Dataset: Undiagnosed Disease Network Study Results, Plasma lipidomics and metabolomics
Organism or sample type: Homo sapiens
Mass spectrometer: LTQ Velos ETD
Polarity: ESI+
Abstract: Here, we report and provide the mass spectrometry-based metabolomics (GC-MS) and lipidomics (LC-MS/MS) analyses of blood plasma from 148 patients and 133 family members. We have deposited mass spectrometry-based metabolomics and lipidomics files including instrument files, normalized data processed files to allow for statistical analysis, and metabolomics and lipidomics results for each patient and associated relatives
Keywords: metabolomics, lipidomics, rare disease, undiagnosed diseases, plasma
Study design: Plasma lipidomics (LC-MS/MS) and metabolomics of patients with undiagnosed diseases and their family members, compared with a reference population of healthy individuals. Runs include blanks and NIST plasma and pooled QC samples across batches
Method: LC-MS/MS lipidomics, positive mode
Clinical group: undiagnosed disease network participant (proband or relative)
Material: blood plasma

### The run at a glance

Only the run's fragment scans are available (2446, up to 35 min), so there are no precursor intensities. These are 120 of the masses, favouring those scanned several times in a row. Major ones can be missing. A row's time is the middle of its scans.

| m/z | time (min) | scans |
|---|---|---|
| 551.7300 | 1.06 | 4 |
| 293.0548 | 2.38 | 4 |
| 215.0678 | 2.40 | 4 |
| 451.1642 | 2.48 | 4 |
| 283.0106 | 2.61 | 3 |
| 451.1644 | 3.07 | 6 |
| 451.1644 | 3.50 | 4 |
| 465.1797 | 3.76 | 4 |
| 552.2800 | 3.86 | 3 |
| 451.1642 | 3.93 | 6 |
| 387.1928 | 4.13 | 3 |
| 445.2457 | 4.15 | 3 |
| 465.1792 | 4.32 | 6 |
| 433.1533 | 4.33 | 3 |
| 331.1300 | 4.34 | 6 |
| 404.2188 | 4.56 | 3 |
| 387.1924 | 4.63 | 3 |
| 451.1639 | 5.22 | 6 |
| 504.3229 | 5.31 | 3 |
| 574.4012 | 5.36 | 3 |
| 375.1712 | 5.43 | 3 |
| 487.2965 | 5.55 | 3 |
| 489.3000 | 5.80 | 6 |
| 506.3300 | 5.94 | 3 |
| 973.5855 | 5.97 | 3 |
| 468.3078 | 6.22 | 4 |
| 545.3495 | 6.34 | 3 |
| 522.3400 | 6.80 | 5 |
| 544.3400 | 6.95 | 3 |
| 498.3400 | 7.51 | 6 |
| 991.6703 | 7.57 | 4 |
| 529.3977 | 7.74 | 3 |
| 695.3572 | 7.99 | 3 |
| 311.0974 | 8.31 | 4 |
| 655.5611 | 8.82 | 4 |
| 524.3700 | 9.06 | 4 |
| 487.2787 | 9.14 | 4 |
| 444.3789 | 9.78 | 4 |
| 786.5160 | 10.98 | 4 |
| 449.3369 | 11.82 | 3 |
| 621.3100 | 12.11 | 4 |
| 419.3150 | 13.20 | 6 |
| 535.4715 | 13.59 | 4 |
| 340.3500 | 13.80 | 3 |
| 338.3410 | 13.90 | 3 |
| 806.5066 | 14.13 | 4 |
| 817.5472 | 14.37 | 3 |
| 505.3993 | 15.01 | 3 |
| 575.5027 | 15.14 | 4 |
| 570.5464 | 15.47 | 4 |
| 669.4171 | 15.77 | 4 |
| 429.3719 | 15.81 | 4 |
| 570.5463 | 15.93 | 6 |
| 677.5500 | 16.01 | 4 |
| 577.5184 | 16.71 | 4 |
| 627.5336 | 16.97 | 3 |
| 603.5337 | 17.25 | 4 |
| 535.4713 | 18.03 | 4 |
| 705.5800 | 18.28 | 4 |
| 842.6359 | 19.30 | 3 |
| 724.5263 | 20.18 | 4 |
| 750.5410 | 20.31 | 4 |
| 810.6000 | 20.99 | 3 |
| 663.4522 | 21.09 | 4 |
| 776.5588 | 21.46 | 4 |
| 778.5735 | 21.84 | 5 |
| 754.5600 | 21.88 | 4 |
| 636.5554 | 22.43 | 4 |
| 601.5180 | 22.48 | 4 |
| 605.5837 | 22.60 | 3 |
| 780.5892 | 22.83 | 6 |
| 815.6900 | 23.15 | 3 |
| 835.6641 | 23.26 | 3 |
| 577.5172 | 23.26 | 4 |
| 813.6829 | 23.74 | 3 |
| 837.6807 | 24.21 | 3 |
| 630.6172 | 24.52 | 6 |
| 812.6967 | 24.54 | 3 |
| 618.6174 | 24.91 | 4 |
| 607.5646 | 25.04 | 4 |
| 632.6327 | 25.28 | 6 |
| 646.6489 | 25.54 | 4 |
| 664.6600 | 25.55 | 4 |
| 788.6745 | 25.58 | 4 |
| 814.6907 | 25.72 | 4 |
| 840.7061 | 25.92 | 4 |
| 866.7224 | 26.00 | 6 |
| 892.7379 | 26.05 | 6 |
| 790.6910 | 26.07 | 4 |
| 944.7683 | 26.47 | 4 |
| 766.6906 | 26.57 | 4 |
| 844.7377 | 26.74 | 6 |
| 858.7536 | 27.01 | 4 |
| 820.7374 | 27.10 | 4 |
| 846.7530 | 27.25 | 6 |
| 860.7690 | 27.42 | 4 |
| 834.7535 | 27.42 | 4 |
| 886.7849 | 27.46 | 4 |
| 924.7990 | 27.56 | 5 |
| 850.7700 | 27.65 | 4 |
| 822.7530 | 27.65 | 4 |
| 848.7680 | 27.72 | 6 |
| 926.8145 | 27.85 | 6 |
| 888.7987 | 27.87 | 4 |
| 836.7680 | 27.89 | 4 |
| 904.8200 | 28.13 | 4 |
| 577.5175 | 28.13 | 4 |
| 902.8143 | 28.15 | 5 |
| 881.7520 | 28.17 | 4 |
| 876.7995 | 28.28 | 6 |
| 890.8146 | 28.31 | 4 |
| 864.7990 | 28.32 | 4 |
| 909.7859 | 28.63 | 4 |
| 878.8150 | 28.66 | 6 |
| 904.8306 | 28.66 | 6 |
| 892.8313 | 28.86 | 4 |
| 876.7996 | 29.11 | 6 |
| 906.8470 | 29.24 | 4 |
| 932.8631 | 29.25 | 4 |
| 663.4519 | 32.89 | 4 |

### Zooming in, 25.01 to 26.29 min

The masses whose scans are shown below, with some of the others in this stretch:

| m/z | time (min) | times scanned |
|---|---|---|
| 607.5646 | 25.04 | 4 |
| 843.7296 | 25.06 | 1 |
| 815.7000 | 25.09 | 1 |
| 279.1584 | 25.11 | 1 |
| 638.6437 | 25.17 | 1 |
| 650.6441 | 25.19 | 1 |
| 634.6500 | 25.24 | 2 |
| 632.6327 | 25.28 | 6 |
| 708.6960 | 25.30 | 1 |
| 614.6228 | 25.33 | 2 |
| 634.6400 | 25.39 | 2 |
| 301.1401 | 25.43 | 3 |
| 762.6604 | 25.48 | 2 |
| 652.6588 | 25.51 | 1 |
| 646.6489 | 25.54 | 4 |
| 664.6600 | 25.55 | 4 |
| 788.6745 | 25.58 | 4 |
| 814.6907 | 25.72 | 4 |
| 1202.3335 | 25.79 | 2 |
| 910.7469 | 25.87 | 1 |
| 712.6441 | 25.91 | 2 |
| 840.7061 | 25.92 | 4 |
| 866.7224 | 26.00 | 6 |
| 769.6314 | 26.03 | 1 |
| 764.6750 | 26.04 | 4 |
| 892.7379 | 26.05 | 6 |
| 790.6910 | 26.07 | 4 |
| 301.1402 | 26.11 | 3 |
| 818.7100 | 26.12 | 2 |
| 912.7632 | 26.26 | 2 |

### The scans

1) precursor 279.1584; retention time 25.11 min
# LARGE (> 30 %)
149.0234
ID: C16H23O4+; most likely C16H22O4 as [M+H]+. No structure assigned. Likely class: Benzene and substituted derivatives.
Structure candidates for C16H22O4 [M+H]+, most likely first: Dibutyl phthalate, CCCCOC(=O)c1ccccc1C(=O)OCCCC (0.27) | Diisobutyl phthalate, CC(C)COC(=O)c1ccccc1C(=O)OCC(C)C (0.08) | Octyl hydrogen phthalate, CCCCCCCCOC(=O)c1ccccc1C(=O)O (0.07) | something else (0.58)
Assigned peaks: 149.0234 = C8H5O3+ (C8H18O lost)

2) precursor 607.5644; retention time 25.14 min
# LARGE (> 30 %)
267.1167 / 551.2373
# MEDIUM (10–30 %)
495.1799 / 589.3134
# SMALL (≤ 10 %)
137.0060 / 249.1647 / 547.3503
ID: Best ion formula, uncertain: C39H75O4+. This scan alone may not settle the call.

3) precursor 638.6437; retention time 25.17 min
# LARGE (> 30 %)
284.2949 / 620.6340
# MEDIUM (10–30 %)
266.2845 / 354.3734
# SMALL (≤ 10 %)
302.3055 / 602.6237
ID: Likely the lipid Cer 41:0;O2 (C41H83NO3, [M+H]+).
Assigned peaks: 620.6340 = C41H82NO2+ (H2O lost) | 602.6237 = C41H80NO+ (2 H2O lost) | 354.3734 = C23H48NO+ | 302.3055 = C18H40NO2+ | 284.2949 = C18H38NO+ | 266.2845 = C18H36N+

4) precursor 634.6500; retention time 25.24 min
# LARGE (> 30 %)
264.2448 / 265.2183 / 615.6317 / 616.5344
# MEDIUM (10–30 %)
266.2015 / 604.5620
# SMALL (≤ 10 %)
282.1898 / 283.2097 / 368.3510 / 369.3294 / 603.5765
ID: Best ion formula, uncertain: C42H84NO2+. This scan alone may not settle the call.

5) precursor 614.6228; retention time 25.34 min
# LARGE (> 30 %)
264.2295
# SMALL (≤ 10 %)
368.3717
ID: Ion formula C42H80NO+; adduct and structure open. This scan alone may not settle the call. Some main peaks are unassigned, so the spectrum may be mixed.

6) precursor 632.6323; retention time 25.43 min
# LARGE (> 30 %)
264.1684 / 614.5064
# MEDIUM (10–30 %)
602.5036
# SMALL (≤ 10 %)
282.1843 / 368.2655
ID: Ion formula C42H82NO2+; adduct and structure open. This scan alone may not settle the call. Some main peaks are unassigned, so the spectrum may be mixed.

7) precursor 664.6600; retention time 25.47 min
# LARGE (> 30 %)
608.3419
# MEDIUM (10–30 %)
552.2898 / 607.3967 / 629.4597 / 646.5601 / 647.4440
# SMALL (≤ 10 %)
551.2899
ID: Ion formula C43H86NO3+; adduct and structure open. This scan alone may not settle the call. Some main peaks are unassigned, so the spectrum may be mixed.

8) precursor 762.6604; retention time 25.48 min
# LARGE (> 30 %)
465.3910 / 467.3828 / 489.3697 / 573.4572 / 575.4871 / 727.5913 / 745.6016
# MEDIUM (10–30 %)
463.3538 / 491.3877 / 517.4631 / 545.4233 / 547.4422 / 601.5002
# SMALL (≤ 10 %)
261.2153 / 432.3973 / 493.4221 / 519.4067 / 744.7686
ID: Best ion formula, uncertain: C47H88NO6+. Some main peaks are unassigned, so the spectrum may be mixed.

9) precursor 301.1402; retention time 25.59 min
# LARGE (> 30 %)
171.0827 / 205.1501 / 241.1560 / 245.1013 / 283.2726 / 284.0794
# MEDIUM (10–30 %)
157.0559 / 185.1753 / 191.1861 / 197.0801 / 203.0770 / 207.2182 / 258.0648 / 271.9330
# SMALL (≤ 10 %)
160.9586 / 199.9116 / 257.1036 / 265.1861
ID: Best ion formula, uncertain: C16H22NaO4+. This scan alone may not settle the call.

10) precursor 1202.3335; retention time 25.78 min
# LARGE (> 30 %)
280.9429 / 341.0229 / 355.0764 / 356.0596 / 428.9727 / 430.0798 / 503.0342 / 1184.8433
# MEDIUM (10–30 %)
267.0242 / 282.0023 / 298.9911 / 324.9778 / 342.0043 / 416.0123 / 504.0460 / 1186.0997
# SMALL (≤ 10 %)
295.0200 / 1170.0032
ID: Likely siloxane background ion. This scan alone may not settle the call.

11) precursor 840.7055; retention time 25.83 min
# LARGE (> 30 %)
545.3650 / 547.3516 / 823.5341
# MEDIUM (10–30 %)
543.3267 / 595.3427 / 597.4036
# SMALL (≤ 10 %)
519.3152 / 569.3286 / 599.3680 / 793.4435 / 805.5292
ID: Best ion formula, uncertain: C53H94NO6+. This scan alone may not settle the call. Some main peaks are unassigned, so the spectrum may be mixed.

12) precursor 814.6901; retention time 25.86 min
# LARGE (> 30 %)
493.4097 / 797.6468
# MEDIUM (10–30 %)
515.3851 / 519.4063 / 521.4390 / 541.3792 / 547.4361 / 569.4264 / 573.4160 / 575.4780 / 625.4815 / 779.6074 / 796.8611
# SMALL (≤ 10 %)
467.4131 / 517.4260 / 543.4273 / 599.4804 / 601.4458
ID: Best ion formula, uncertain: C51H92NO6+.

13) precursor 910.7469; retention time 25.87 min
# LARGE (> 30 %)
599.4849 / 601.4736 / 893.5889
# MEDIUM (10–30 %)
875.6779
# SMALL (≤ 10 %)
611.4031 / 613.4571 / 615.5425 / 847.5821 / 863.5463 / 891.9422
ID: Best ion formula, uncertain: C57H100NO7+. This scan alone may not settle the call.

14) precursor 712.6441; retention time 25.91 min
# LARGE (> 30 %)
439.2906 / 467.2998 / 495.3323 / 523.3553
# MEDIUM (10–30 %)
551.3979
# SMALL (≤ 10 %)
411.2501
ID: Best ion formula, uncertain: C43H86NO6+. Some main peaks are unassigned, so the spectrum may be mixed.

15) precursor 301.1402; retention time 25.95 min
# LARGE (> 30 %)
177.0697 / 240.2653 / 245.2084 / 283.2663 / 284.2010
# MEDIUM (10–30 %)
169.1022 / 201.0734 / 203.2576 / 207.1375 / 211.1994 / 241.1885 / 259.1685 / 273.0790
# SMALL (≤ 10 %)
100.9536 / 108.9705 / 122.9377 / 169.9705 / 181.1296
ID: Best ion formula, uncertain: C16H22NaO4+. This scan alone may not settle the call.

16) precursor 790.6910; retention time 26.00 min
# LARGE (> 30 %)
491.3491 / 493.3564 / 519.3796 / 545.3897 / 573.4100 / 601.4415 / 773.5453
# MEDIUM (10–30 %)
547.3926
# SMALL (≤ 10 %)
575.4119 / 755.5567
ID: Best ion formula, uncertain: C49H92NO6+. This scan alone may not settle the call. Some main peaks are unassigned, so the spectrum may be mixed.

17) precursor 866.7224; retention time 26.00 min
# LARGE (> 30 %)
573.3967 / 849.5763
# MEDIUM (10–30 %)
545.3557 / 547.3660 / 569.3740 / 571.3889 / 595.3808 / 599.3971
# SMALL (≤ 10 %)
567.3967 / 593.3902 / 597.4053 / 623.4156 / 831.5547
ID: Best ion formula, uncertain: C55H96NO6+. Some main peaks are unassigned, so the spectrum may be mixed.

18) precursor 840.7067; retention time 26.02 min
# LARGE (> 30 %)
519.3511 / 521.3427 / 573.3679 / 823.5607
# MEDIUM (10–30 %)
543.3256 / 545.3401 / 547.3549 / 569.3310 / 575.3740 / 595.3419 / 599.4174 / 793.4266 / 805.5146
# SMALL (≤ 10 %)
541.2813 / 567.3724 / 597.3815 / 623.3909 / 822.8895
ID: Best ion formula, uncertain: C53H94NO6+. This scan alone may not settle the call. Some main peaks are unassigned, so the spectrum may be mixed.

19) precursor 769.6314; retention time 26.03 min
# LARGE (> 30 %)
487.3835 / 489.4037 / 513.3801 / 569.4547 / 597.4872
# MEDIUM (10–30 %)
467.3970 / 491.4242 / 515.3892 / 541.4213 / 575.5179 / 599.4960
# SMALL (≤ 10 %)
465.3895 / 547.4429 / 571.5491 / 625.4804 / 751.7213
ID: Best ion formula, uncertain: C47H86NaO6+. This scan alone may not settle the call.

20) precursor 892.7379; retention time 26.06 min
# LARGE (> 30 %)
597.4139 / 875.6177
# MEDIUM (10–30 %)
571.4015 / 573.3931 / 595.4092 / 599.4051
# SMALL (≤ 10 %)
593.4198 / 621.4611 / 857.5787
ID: Best ion formula, uncertain: C57H98NO6+. Some main peaks are unassigned, so the spectrum may be mixed.

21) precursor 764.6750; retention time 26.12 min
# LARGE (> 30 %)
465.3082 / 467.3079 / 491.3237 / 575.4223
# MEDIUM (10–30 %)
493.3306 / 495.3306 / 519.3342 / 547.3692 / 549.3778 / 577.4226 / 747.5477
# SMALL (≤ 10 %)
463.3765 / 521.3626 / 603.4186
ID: Ion formula C47H90NO6+; adduct and structure open. This scan alone may not settle the call. Some main peaks are unassigned, so the spectrum may be mixed.

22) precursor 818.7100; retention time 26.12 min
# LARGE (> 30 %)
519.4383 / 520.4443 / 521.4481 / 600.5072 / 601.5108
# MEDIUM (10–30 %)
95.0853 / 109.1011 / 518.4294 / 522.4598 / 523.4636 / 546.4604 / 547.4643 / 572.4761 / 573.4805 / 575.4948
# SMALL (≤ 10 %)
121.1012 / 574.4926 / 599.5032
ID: Best ion formula, uncertain: C51H94NO6+. What was isolated is the M+2 isotope of that ion.

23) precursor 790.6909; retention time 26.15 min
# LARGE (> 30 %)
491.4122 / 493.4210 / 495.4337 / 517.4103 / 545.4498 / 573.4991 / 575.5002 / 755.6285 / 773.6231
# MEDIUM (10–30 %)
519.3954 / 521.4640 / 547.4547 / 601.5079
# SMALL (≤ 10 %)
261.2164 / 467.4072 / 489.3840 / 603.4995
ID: Ion formula C49H92NO6+; adduct and structure open.

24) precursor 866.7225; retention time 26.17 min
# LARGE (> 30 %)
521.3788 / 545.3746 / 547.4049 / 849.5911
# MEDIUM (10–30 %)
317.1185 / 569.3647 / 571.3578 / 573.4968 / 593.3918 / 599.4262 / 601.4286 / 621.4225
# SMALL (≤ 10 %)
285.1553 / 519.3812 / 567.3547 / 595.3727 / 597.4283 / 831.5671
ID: Best ion formula, uncertain: C55H96NO6+. Some main peaks are unassigned, so the spectrum may be mixed.

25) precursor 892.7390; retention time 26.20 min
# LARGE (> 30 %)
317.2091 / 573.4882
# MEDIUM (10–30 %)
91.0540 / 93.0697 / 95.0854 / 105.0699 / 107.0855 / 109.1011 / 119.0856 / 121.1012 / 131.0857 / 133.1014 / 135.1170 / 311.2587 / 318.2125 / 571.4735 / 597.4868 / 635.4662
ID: Ion formula C57H98NO6+; adduct and structure open.
Assigned peaks: 635.4662 = C41H63O5+ | 597.4868 = C39H65O4+ | 573.4882 = C37H65O4+ | 571.4735 = C37H63O4+ | 311.2587 = C19H35O3+ | 135.1170 = C10H15+ | 133.1014 = C10H13+ | 131.0857 = C10H11+ | 121.1012 = C9H13+ | 119.0856 = C9H11+ | 109.1011 = C8H13+ | 107.0855 = C8H11+ | 105.0699 = C8H9+ | 95.0854 = C7H11+ | 93.0697 = C7H9+ | 91.0540 = C7H7+

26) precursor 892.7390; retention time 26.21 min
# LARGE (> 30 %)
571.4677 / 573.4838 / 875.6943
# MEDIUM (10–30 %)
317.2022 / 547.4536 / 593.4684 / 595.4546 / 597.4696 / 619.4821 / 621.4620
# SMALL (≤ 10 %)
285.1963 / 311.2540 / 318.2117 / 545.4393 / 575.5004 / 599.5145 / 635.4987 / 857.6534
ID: Best ion formula, uncertain: C57H98NO6+. This scan alone may not settle the call.

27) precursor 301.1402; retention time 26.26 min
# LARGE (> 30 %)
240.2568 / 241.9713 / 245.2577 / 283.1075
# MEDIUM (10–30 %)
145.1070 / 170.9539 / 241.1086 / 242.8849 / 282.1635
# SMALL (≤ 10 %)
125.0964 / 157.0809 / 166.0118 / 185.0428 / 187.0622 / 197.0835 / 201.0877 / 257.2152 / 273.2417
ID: Best ion formula, uncertain: C16H22NaO4+. This scan alone may not settle the call.

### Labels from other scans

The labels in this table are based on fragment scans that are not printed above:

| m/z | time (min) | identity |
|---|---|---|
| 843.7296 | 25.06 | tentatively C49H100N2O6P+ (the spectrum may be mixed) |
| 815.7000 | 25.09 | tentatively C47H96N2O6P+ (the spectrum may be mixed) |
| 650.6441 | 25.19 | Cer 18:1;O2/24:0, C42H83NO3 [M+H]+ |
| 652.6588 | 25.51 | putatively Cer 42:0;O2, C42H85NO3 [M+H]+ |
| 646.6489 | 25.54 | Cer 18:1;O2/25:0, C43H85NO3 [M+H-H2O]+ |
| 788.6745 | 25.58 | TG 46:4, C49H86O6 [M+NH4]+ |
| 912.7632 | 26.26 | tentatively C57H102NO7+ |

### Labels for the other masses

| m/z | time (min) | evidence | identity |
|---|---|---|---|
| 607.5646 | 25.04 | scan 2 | tentatively C39H75O4+ |
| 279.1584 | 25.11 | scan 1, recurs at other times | probably C16H22O4 [M+H]+ (perhaps background, or a peak's tail) |
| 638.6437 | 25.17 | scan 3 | likely Cer 41:0;O2, C41H83NO3 [M+H]+ |
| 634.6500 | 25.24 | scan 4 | tentatively C42H84NO2+ |
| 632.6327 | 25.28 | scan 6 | probably C42H82NO2+ (the spectrum may be mixed) |
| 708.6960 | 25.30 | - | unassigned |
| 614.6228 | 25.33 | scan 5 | probably C42H80NO+ (the spectrum may be mixed) |
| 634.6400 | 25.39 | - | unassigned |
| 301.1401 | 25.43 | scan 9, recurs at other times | tentatively C16H22NaO4+ (perhaps background, or a peak's tail) |
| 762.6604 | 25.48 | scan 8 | tentatively C47H88NO6+ (the spectrum may be mixed) |
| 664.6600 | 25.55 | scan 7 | probably C43H86NO3+ (the spectrum may be mixed) |
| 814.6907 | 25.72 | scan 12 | tentatively C51H92NO6+ |
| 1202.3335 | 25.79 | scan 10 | probably a siloxane background ion |
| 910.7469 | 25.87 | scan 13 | tentatively C57H100NO7+ |
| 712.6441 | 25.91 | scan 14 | tentatively C43H86NO6+ (the spectrum may be mixed) |
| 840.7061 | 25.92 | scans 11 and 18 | tentatively C53H94NO6+ (the spectrum may be mixed) |
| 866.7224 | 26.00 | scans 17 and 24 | tentatively C55H96NO6+ (the spectrum may be mixed) |
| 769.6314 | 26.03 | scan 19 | tentatively C47H86NaO6+ |
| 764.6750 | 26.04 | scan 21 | probably C47H90NO6+ (the spectrum may be mixed) |
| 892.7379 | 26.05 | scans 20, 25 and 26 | tentatively C57H98NO6+ (the spectrum may be mixed) |
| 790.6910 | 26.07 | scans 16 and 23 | tentatively C49H92NO6+ (the spectrum may be mixed) |
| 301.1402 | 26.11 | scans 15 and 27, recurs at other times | tentatively C16H22NaO4+ (perhaps background, or a peak's tail) |
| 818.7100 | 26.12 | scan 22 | perhaps an isotope peak of C51H94NO6+ |